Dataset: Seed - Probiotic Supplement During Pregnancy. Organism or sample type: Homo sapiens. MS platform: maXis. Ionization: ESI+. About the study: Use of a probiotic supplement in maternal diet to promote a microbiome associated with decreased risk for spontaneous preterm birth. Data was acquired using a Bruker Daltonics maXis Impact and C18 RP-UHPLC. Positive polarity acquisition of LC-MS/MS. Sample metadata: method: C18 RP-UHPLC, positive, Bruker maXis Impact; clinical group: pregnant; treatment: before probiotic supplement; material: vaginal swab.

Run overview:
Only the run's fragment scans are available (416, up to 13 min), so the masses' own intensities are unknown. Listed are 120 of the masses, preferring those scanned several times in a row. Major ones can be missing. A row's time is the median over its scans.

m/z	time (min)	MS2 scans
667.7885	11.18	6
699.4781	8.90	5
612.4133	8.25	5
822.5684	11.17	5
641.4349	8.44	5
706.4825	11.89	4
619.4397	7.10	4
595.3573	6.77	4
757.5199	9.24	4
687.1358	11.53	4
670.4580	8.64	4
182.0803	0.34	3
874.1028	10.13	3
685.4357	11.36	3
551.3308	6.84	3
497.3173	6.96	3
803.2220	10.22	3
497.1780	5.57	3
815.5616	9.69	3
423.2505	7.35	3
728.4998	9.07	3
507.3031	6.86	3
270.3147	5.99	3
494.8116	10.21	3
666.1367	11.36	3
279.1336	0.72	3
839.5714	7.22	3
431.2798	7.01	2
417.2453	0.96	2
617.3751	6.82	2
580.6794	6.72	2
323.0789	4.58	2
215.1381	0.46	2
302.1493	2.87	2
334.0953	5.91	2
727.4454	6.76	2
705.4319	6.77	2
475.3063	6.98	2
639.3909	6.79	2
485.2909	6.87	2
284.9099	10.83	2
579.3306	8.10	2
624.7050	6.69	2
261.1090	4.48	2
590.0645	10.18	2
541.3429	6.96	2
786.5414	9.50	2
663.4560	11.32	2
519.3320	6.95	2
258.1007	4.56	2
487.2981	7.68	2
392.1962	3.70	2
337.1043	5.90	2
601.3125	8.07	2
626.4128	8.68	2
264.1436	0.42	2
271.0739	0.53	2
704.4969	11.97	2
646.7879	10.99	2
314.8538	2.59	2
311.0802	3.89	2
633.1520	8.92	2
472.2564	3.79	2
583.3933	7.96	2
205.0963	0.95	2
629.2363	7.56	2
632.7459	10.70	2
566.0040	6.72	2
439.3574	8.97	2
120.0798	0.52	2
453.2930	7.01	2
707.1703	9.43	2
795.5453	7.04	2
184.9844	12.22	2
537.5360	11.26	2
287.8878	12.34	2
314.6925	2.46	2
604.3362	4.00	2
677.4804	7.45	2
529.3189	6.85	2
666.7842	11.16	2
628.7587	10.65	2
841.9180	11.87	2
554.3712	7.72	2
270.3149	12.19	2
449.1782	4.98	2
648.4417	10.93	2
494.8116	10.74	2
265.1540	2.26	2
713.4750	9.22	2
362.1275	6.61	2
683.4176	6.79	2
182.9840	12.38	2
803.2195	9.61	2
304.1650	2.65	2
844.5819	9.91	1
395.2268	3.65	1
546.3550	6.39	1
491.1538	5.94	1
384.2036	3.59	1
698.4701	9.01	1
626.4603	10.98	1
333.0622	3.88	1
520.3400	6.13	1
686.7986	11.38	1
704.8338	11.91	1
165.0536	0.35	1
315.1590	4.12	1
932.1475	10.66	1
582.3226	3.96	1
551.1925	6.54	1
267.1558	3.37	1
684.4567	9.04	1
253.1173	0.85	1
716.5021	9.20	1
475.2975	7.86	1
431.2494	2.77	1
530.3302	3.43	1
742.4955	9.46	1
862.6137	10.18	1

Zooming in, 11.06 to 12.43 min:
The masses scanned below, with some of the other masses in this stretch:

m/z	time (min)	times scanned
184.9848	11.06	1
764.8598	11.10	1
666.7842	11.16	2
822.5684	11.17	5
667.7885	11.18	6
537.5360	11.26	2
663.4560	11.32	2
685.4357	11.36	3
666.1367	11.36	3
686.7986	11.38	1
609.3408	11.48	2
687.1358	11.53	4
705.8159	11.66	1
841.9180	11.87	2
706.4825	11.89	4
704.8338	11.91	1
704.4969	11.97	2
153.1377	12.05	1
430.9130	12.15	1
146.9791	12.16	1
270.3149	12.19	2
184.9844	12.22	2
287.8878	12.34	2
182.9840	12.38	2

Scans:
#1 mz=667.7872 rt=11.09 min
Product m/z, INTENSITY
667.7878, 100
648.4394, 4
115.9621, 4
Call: Likely inorganic or metal-containing ion. A better scan would help confirm this.

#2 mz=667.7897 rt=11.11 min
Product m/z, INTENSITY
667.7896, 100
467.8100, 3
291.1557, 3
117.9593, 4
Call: Likely inorganic or metal-containing ion. A better scan would help confirm this.

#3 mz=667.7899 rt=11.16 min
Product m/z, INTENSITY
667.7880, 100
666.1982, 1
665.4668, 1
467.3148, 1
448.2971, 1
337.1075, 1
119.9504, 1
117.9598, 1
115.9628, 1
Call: Likely inorganic or metal-containing ion. A better scan would help confirm this.

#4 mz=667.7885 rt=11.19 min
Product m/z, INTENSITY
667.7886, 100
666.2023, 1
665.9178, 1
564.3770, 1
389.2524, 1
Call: Likely inorganic or metal-containing ion. A better scan would help confirm this.

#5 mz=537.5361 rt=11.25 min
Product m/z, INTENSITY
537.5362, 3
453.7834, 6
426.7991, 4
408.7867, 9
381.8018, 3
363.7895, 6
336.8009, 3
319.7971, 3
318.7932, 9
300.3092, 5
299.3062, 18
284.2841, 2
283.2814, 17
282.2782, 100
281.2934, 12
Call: [M+H]+ of C34H68N2O2; a weak lead is N-[2-(hexadecanoylamino)ethyl]hexadecanamide, CCCCCCCCCCCCCCCC(=O)NCCNC(=O)CCCCCCCCCCCCCCC or something close to it.
Annotated peaks: 281.2934 C18H37N2+ | 282.2782 C18H36NO+ | 299.3062 C18H39N2O+ | 537.5362 C34H69N2O2+ (precursor)

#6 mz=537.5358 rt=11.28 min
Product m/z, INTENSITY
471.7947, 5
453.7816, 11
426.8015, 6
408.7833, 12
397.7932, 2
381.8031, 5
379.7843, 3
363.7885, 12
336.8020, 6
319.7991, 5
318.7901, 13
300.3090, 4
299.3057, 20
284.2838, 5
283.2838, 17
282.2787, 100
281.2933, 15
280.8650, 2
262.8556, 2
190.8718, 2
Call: [M+H]+ of C34H68N2O2; a weak lead is N-[2-(hexadecanoylamino)ethyl]hexadecanamide, CCCCCCCCCCCCCCCC(=O)NCCNC(=O)CCCCCCCCCCCCCCC or something close to it. Likely class: Fatty Acyls. A better scan would help confirm this.
Annotated peaks: 281.2933 C18H37N2+ | 282.2787 C18H36NO+ | 299.3057 C18H39N2O+

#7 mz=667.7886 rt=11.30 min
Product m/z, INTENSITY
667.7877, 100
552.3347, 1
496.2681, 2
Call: Likely inorganic or metal-containing ion. A better scan would help confirm this.

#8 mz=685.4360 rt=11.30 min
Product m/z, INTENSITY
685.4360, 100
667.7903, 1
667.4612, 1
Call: Tentative composition C42H63NaO4P+. Another ion of the same compound would help confirm this.

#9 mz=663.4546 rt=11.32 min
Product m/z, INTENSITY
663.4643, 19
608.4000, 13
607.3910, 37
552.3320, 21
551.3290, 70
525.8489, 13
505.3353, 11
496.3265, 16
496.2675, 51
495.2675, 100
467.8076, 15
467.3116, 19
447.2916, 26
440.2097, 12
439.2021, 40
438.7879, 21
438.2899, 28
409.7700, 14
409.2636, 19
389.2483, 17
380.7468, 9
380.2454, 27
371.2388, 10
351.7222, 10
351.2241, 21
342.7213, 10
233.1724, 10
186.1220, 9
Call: Tentatively Tris(2,4-di-tert-butylphenyl)phosphate, CC(C)(C)c1ccc(OP(=O)(Oc2ccc(C(C)(C)C)cc2C(C)(C)C)Oc2ccc(C(C)(C)C)cc2C(C)(C)C)c(C(C)(C)C)c1 (C42H63O4P, [M+H]+).
Ranked candidates for C42H63O4P [M+H]+: Tris(2,4-di-tert-butylphenyl)phosphate, CC(C)(C)c1ccc(OP(=O)(Oc2ccc(C(C)(C)C)cc2C(C)(C)C)Oc2ccc(C(C)(C)C)cc2C(C)(C)C)c(C(C)(C)C)c1 55% | tris(2,6-ditert-butylphenyl) phosphate, CC(C)(C)c1cccc(C(C)(C)C)c1OP(=O)(Oc1c(C(C)(C)C)cccc1C(C)(C)C)Oc1c(C(C)(C)C)cccc1C(C)(C)C 6% | tris(3,5-ditert-butylphenyl) phosphate, CC(C)(C)c1cc(OP(=O)(Oc2cc(C(C)(C)C)cc(C(C)(C)C)c2)Oc2cc(C(C)(C)C)cc(C(C)(C)C)c2)cc(C(C)(C)C)c1 4% | tris(3,4-ditert-butylphenyl) phosphate, CC(C)(C)c1ccc(OP(=O)(Oc2ccc(C(C)(C)C)c(C(C)(C)C)c2)Oc2ccc(C(C)(C)C)c(C(C)(C)C)c2)cc1C(C)(C)C 3% | not listed 32%
Annotated peaks: 439.2021 C26H32O4P+ | 495.2675 C30H40O4P+ | 505.3353 C30H50O4P+ | 551.3290 C34H48O4P+ | 607.3910 C38H56O4P+ (loss of C4H8)

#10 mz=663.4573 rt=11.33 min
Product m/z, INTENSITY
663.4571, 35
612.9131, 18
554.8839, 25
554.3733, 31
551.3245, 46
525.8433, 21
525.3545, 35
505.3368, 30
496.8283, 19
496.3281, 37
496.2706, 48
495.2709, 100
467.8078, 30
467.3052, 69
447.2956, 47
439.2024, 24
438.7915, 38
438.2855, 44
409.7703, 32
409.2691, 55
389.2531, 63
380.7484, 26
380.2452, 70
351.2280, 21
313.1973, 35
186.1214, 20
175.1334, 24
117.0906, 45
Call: Ion formula C42H64O4P+; adduct and structure open. A better scan would help confirm this.

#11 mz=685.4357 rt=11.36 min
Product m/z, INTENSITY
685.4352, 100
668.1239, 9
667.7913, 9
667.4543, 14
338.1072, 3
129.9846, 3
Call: Comes out with scan 9, and together they fit one molecule, C42H63O4P, as [M+H]+ there and [M+Na]+ here. That would make the ion C42H63NaO4P+.

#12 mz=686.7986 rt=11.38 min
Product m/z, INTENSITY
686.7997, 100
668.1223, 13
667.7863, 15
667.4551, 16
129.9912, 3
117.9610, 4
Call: Likely inorganic or metal-containing ion. A better scan would help confirm this.

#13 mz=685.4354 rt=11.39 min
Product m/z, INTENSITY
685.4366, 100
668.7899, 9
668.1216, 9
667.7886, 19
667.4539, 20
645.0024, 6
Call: Appears at about the same time as scan 9, and the two masses fit one molecule, C42H63O4P, as [M+H]+ there and [M+Na]+ here. The ion is then C42H63NaO4P+.

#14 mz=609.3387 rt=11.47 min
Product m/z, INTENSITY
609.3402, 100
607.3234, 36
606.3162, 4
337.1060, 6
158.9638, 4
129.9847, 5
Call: Tentative composition C34H50NaO8+. A better scan would help confirm this.

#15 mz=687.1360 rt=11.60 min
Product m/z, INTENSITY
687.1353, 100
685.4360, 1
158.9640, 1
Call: Likely inorganic or metal-containing ion. A better scan would help confirm this.

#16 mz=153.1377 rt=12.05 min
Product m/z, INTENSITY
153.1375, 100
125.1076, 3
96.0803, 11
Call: Ion formula C9H17N2+; adduct and structure open.
Annotated peaks: 96.0803 C6H10N+ (loss of C3H7N) | 125.1076 C7H13N2+ (loss of C2H4) | 153.1375 C9H17N2+ (precursor)

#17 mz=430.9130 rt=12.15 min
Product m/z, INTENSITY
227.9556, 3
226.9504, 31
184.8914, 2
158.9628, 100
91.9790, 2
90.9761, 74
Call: Likely salt cluster ion.

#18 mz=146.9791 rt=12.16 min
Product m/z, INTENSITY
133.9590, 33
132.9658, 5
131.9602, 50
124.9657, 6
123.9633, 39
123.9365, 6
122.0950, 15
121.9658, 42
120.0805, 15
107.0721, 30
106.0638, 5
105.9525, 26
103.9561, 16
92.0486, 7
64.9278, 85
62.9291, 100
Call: Likely inorganic or metal-containing ion.

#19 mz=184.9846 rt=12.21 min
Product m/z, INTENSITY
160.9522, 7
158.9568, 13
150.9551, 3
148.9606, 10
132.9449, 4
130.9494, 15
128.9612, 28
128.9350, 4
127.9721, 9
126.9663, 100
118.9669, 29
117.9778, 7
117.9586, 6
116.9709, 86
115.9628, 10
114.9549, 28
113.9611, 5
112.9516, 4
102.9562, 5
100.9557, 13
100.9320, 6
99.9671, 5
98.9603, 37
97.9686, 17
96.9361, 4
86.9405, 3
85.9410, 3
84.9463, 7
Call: Likely inorganic or metal-containing ion.

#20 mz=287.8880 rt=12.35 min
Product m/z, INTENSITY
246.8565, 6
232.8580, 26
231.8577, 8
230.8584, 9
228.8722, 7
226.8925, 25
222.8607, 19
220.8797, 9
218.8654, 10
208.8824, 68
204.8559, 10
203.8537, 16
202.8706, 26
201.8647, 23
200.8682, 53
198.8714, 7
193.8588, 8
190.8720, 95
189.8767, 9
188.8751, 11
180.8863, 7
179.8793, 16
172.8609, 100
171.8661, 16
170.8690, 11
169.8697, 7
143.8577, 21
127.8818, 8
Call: Likely inorganic or metal-containing ion.

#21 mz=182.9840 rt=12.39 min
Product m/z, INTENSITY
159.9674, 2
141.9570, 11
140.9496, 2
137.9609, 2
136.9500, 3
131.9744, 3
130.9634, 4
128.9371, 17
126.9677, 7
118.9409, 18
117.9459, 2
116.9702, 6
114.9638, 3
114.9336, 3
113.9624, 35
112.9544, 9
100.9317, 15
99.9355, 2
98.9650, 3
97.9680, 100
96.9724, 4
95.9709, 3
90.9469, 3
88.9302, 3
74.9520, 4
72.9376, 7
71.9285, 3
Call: Likely inorganic or metal-containing ion.

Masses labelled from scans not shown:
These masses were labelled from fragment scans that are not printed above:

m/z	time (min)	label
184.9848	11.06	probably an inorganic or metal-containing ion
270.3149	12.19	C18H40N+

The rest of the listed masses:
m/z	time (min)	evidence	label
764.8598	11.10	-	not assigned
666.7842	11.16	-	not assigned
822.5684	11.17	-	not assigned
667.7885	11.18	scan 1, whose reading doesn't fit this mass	not assigned
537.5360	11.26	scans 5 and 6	tentatively N-[2-(hexadecanoylamino)ethyl]hexadecanamide or an isomer, C34H68N2O2 [M+H]+, usually a lab contaminant
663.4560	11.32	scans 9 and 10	tentatively Tris(2,4-di-tert-butylphenyl)phosphate, C42H63O4P [M+H]+, usually a lab contaminant
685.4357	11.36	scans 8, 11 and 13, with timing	probably [M+Na]+ of the molecule that gives 663.4560 (tentatively Tris(2,4-di-tert-butylphenyl)phosphate), usually a lab contaminant
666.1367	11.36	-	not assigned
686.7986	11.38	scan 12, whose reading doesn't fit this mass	not assigned
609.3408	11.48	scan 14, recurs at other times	tentatively C34H50NaO8+ (perhaps background, or a peak's tail)
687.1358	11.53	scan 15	probably an inorganic or metal-containing ion
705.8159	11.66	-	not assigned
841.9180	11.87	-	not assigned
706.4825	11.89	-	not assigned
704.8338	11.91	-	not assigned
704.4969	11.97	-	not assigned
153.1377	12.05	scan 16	C9H17N2+
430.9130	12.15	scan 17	probably a salt cluster ion
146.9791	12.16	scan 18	probably an inorganic or metal-containing ion
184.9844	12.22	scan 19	probably an inorganic or metal-containing ion
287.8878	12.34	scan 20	probably an inorganic or metal-containing ion
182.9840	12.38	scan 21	probably an inorganic or metal-containing ion

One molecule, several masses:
- At 11.32 min, 2 masses probably come from one molecule, tentatively Tris(2,4-di-tert-butylphenyl)phosphate (C42H63O4P), usually a lab contaminant: 663.4560 [M+H]+ and 685.4357 [M+Na]+.